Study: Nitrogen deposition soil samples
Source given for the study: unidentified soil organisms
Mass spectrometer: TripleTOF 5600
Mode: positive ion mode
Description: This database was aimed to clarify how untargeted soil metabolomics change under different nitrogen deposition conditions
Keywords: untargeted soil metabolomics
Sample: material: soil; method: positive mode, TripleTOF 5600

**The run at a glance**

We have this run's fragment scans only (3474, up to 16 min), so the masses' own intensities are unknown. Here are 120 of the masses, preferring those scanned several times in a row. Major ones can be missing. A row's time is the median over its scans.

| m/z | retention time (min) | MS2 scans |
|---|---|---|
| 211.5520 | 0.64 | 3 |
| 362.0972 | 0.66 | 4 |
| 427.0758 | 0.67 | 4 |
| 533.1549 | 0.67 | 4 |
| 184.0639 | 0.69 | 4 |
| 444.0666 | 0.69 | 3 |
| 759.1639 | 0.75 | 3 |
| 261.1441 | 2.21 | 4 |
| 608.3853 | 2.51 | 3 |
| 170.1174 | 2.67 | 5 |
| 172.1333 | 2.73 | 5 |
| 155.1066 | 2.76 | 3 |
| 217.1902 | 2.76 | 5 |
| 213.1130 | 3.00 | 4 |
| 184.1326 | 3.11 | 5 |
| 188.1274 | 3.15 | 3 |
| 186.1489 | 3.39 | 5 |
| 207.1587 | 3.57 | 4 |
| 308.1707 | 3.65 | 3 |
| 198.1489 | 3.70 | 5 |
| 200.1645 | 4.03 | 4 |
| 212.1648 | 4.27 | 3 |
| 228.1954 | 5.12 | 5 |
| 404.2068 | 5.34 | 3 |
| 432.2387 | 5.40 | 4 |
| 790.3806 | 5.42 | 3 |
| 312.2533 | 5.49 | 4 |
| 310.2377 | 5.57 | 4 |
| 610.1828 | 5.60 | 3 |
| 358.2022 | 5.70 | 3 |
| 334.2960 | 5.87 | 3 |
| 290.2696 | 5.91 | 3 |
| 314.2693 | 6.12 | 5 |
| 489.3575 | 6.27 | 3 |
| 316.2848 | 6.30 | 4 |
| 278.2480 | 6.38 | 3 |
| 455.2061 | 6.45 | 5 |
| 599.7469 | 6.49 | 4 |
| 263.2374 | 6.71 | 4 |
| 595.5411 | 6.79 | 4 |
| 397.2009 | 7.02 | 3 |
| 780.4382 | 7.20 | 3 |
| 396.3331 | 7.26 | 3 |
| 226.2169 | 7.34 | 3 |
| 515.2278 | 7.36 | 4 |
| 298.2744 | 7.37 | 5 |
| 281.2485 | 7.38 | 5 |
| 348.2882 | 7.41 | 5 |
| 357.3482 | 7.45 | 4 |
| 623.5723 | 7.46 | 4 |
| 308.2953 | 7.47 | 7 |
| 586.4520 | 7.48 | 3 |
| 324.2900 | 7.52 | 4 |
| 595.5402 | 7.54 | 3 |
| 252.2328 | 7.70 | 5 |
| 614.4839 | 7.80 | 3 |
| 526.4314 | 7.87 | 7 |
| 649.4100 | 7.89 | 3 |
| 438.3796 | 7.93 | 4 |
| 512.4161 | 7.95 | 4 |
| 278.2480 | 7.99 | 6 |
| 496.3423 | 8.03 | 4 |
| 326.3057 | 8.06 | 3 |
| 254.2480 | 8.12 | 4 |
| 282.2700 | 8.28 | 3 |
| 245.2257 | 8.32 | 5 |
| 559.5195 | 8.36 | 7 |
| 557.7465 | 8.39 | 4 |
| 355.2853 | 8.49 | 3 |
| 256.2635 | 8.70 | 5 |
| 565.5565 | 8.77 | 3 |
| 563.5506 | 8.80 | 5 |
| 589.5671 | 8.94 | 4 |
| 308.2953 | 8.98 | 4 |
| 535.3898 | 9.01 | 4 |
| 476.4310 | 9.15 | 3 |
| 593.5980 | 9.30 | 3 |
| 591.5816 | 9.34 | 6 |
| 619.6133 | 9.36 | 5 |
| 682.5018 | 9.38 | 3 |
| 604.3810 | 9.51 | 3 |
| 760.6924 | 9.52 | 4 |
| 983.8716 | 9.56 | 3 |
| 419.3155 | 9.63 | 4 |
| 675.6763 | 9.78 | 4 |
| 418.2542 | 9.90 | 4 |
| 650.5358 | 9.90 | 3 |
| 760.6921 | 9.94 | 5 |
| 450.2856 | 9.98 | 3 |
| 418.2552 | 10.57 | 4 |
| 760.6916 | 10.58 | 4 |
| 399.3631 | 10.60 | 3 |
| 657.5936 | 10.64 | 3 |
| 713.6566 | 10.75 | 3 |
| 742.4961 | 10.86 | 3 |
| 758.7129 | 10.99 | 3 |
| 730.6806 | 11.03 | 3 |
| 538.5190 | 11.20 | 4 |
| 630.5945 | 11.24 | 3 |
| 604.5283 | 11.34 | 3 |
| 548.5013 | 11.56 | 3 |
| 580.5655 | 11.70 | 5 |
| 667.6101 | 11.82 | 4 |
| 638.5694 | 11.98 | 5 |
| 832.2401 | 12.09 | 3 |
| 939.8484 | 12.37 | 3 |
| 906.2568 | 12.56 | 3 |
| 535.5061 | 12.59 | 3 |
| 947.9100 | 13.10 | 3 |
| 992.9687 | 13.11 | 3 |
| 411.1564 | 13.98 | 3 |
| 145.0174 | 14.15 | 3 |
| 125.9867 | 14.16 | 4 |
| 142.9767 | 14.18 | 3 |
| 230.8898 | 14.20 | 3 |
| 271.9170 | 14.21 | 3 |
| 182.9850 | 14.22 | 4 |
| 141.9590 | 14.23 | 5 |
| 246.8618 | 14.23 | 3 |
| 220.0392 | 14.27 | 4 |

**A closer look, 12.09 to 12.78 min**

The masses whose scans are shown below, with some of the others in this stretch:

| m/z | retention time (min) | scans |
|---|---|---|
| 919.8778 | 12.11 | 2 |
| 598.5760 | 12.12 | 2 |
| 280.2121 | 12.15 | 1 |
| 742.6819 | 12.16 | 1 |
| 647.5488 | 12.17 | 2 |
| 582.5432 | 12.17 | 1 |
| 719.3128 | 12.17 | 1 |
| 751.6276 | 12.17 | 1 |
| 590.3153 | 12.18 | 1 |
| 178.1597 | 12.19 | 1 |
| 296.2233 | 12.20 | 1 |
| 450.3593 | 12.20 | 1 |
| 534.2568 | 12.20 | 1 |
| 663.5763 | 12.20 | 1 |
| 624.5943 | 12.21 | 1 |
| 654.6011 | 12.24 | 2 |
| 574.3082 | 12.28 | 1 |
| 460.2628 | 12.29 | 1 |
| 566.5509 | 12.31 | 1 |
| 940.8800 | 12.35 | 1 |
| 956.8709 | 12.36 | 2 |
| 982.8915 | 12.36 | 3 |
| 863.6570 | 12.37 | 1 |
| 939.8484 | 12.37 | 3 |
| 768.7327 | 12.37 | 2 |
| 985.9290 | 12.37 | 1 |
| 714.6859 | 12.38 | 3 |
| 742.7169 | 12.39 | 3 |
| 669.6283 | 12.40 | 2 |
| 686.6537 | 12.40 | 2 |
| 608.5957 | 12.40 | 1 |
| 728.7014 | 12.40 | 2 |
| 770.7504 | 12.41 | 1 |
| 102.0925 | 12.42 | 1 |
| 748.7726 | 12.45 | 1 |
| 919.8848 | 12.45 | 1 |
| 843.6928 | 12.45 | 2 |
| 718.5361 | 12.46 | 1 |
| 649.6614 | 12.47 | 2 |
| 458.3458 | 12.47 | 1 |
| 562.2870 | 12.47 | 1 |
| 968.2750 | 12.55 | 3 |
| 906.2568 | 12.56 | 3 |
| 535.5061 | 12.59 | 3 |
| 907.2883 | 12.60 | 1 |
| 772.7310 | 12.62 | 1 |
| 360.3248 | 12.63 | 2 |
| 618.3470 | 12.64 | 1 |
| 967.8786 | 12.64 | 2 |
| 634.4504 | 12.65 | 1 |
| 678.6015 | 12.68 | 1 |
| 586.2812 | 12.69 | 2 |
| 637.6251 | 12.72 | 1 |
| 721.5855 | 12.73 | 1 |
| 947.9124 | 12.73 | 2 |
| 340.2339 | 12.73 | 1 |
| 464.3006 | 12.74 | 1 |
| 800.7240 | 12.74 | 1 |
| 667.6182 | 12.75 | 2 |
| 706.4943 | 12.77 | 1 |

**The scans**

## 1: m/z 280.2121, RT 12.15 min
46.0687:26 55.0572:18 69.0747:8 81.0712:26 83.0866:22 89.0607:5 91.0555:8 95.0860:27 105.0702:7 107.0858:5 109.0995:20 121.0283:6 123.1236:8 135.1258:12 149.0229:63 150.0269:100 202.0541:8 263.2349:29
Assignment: Tentative composition C13H30NO5+. The call may need more than this one scan. Some main peaks are unassigned, so the spectrum may be mixed.

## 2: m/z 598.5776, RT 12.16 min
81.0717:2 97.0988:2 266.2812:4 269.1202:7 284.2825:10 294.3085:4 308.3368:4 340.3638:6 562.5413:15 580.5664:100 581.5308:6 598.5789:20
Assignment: Tentative composition C37H76NO4+. (p = 0.88).
Peak assignments: 580.5664: C37H74NO3+ (loss of H2O); 598.5789: precursor

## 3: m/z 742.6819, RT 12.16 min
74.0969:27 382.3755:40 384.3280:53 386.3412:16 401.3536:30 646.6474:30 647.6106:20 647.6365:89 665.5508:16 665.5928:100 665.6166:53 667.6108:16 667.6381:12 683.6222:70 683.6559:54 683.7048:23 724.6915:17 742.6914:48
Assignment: Ranked ion formulas (unconfirmed): C47H88N3O3+, score 0.37. By mass alone: 74.0969 C4H12N+.

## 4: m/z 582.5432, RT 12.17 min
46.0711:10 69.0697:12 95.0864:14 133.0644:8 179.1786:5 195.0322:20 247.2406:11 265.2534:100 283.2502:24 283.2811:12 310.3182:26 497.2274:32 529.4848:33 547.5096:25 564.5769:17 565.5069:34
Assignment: Tentative composition C36H72NO4+. (p = 0.51).
Peak assignments: 69.0697: C5H9+; 95.0864: C7H11+; 133.0644: C9H9O+; 179.1786: C13H23+; 247.2406: C18H31+; 265.2534: C18H33O+; 547.5096: C36H67O3+ (loss of H2O + NH3)

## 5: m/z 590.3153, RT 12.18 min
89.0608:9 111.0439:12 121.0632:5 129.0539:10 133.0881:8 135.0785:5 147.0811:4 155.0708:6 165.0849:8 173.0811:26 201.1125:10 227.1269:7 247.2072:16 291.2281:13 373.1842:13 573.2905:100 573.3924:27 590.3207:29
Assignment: Ion C28H48NO12+, likely [M+NH4]+ of C28H44O12; structure open. (p = 0.88).
Peak assignments: 89.0608: C4H9O2+; 111.0439: C6H7O2+; 129.0539: C6H9O3+; 147.0811: C10H11O+; 155.0708: C8H11O3+; 173.0811: C8H13O4+; 201.1125: C10H17O4+; 227.1269: C12H19O4+; 247.2072: C17H27O+; 373.1842: C18H29O8+; 573.2905: C28H45O12+ (loss of NH3); 590.3207: precursor
Chance of each structure for C28H44O12 [M+NH4]+: 0.11 O=C1CCCCC(=O)OCCCCOC(=O)CCC(=O)OCCCCOC(=O)CCCCC(=O)OCCCCO1 (in silico); 0.89 not listed

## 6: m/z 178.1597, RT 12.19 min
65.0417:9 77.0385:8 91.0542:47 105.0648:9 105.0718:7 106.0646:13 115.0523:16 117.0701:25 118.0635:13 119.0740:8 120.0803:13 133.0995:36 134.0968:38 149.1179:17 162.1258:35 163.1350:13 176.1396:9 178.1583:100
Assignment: Tentative composition C12H20N+. The call may need more than this one scan.

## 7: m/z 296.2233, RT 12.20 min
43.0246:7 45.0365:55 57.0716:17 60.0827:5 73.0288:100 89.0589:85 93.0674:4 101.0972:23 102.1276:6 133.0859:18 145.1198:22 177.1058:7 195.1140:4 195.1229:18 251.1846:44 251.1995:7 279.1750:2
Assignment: By mass alone: 102.1276 C6H16N+, 101.0972 C6H13O+, 89.0589 C4H9O2+, 73.0288 C3H5O2+. Possible markers: 89.0589 (polyethylene glycol unit).

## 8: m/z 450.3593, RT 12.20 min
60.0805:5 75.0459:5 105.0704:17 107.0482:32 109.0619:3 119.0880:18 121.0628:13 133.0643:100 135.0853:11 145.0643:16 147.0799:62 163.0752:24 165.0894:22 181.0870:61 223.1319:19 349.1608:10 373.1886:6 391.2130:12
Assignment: Tentative composition C27H48NO4+. (p = 0.53).
Peak assignments: 60.0805: C3H10N+; 105.0704: C8H9+; 107.0482: C7H7O+; 133.0643: C9H9O+; 145.0643: C10H9O+; 147.0799: C10H11O+; 163.0752: C10H11O2+; 181.0870: C10H13O3+; 223.1319: C13H19O3+

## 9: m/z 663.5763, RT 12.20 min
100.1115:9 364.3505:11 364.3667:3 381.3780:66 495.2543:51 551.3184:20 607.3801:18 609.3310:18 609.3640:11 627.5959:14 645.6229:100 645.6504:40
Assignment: Mass differences fit HCl to 627.5959. By mass alone: 100.1115 C6H14N+.

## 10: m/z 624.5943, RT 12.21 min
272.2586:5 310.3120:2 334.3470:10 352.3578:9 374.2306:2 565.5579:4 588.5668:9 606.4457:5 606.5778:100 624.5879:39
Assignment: A weak lead: Cer 39:1;O3, C39H77NO4, [M+H]+. (p = 0.54).
Peak assignments: 272.2586: C16H34NO2+; 334.3470: C23H44N+; 352.3578: C23H46NO+; 565.5579: C37H73O3+ (loss of C2H5NO); 588.5668: C39H74NO2+ (loss of 2 H2O); 606.5778: C39H76NO3+ (loss of H2O); 624.5879: precursor

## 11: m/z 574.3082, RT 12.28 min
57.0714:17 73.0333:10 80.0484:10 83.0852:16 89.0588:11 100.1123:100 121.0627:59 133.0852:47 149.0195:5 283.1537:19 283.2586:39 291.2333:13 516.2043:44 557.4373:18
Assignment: By mass alone: 100.1123 C6H14N+, 89.0588 C4H9O2+, 83.0852 C6H11+.

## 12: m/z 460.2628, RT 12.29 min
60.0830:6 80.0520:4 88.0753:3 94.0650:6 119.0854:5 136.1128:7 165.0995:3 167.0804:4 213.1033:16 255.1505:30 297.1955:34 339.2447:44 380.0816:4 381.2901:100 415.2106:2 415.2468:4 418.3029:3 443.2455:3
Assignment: Ranked ion formulas (unconfirmed): C25H38N3O3S+, score 0.12. By mass alone: 136.1128 C9H14N+, 119.0854 C9H11+, 94.0650 C6H8N+.

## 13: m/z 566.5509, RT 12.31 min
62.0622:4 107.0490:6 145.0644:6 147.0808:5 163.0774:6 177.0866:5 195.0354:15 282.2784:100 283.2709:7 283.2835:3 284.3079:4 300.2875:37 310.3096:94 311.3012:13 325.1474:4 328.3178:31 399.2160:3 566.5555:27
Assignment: Ion C36H72NO3+, likely [M+H]+ of C36H71NO3; structure open. (p = 0.95). Likely class: Fatty Acyls.
Peak assignments: 107.0490: C7H7O+; 147.0808: C10H11O+; 282.2784: C18H36NO+; 300.2875: C18H38NO2+; 310.3096: C20H40NO+; 566.5555: precursor
Chance of each structure for C36H71NO3 [M+H]+: 0.06 N-hexadecanoyl-N-(2-hydroxyethyl)octadecanamide, CCCCCCCCCCCCCCCCCC(=O)N(CCO)C(=O)CCCCCCCCCCCCCCC; 0.03 CCCCCCCCCCCCCCCCCC(=O)NCCOC(=O)CCCCCCCCCCCCCCC (in silico); 0.03 CCCCCCCCCCCCCCCCCC(=O)OCCNC(=O)CCCCCCCCCCCCCCC (in silico); 0.88 not listed

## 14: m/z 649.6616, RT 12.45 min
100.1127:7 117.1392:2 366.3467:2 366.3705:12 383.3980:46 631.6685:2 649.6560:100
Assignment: [M+H]+ of C42H84N2O2; a weak lead is N-[6-(octadecanoylamino)hexyl]octadecanamide, CCCCCCCCCCCCCCCCCC(=O)NCCCCCCNC(=O)CCCCCCCCCCCCCCCCC or something close to it. (p = 0.63). Likely class: Fatty Acyls.
Peak assignments: 100.1127: C6H14N+; 117.1392: C6H17N2+; 366.3705: C24H48NO+; 383.3980: C24H51N2O+; 649.6560: precursor

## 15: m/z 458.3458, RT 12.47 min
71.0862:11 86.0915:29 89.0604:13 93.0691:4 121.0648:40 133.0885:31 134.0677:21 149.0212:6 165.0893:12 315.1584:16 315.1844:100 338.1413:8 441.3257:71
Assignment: By mass alone: 89.0604 C4H9O2+, 71.0862 C5H11+.

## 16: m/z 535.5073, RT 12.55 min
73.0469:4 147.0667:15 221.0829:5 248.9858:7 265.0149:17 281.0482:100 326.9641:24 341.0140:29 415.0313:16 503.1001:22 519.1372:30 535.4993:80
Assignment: Reads as siloxane background ion. (p = 0.95)

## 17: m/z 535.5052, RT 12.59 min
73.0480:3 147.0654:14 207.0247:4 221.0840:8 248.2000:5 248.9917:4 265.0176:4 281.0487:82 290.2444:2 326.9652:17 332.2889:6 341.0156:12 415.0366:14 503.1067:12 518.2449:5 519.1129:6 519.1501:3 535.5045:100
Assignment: Reads as siloxane background ion. (p = 0.95)

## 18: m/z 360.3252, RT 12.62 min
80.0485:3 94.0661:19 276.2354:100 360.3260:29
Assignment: Composition C24H42NO+; not identified further. A better scan would help confirm this. Some main peaks are unassigned, so the spectrum may be mixed.

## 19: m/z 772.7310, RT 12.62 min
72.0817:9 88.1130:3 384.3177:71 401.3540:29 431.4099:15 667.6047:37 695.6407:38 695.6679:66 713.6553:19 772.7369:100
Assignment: Mass differences fit C3H9N to 713.6553. By mass alone: 72.0817 C4H10N+.

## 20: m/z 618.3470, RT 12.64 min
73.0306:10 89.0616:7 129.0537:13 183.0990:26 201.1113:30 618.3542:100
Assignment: Tentative composition C30H52NO12+. A better scan would help confirm this.

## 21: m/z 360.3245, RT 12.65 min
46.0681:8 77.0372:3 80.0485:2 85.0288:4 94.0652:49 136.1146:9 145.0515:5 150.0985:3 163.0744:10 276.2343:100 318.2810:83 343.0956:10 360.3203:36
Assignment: Ion C24H42NO+, likely [M+H]+ of C24H41NO; structure open. (p = 0.98). Likely class: Benzene and substituted derivatives.
Peak assignments: 94.0652: C6H8N+; 276.2343: C18H30NO+ (loss of C6H12); 318.2810: C21H36NO+ (loss of C3H6)
Chance of each structure for C24H41NO [M+H]+: 0.17 CCCCCCCCCCCC(=O)Nc1c(C(C)C)cccc1C(C)C (in silico); 0.83 not listed

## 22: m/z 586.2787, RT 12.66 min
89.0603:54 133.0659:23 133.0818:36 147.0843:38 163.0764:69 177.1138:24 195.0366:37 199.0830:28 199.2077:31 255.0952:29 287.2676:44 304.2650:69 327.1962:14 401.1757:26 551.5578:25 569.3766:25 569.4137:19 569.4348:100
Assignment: By mass alone: 89.0603 C4H9O2+. Possible markers: 89.0603 (polyethylene glycol unit).

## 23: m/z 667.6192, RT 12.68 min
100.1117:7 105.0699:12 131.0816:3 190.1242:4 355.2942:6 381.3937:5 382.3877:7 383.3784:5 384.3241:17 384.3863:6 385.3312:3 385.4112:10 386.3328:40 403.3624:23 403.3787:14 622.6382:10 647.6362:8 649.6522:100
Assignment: By mass alone: 105.0699 C8H9+, 100.1117 C6H14N+.

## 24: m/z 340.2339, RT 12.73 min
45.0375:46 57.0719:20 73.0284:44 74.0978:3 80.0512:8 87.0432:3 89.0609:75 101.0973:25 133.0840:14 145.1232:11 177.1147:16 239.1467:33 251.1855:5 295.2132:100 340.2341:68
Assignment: Ion C15H34NO7+, likely [M+NH4]+ of C15H30O7; structure open. (p = 0.92).
Peak assignments: 73.0284: C3H5O2+; 89.0609: C4H9O2+; 101.0973: C6H13O+; 145.1232: C8H17O2+ (loss of C7H17NO5); 177.1147: C11H15NO+•; 251.1855: C12H27O5+ (loss of C3H7NO2); 295.2132: C14H31O6+ (loss of CH3NO); 340.2341: precursor
Chance of each structure for C15H30O7 [M+NH4]+: 0.23 CCCCOCCOCCOCCOCCOCCOC=O (in silico); 0.77 not listed

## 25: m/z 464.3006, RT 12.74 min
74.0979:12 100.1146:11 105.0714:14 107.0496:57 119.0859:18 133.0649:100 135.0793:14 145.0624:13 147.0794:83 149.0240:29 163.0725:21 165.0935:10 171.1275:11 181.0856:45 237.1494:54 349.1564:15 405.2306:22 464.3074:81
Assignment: By mass alone: 119.0859 C9H11+.

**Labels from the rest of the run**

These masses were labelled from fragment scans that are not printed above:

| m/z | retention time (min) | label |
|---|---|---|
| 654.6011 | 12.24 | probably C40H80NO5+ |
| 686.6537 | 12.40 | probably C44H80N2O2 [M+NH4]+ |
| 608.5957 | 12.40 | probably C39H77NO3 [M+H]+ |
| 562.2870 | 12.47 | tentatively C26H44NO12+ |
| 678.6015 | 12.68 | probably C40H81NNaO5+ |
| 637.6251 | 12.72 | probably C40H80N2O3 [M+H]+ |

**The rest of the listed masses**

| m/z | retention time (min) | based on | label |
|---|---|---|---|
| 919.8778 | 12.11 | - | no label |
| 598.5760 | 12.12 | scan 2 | tentatively C37H76NO4+ |
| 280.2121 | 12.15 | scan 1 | tentatively C13H30NO5+ (the spectrum may be mixed) |
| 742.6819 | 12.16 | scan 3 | no label |
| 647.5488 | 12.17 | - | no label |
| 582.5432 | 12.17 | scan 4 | tentatively C36H72NO4+ |
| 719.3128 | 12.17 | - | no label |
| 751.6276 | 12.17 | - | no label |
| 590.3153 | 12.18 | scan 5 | probably C28H44O12 [M+NH4]+ |
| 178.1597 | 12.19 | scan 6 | tentatively C12H20N+ |
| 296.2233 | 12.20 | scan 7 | no label |
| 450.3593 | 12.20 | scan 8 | tentatively C27H48NO4+ |
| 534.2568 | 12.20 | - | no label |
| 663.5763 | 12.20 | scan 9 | no label |
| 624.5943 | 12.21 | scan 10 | tentatively Cer 39:1;O3, C39H77NO4 [M+H]+ |
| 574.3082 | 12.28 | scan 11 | no label |
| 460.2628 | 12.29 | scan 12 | no label |
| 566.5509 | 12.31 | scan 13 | probably C36H71NO3 [M+H]+ |
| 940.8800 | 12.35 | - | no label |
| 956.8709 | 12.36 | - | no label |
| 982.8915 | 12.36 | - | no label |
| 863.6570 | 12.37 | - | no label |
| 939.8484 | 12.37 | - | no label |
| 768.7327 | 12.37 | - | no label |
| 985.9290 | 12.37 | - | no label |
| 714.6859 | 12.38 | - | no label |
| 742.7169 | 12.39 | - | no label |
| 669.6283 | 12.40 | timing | probably [M+H]+ of the molecule that gives 686.6537 (C44H80N2O2) |
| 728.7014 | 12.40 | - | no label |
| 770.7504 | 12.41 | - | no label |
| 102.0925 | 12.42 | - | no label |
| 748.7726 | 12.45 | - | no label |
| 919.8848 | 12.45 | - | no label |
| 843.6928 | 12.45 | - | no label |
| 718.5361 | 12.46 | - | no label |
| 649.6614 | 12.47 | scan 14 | tentatively N-[6-(octadecanoylamino)hexyl]octadecanamide or an isomer, C42H84N2O2 [M+H]+, usually a lab contaminant |
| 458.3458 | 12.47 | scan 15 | no label |
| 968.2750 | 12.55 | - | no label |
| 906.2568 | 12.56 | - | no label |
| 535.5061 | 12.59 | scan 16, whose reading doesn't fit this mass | no label |
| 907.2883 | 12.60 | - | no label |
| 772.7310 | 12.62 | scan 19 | no label |
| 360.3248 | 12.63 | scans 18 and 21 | probably C24H41NO [M+H]+ |
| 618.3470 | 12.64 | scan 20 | tentatively C30H52NO12+ |
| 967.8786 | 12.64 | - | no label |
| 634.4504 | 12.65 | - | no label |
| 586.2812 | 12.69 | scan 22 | no label |
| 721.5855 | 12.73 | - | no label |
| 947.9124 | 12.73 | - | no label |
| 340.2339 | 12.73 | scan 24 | probably C15H30O7 [M+NH4]+ |
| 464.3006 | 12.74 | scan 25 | no label |
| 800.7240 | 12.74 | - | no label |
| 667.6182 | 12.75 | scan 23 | no label |
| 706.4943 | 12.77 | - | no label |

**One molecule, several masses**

- At 12.40 min, 2 masses probably come from one molecule, C44H80N2O2: 686.6537 [M+NH4]+ and 669.6283 [M+H]+.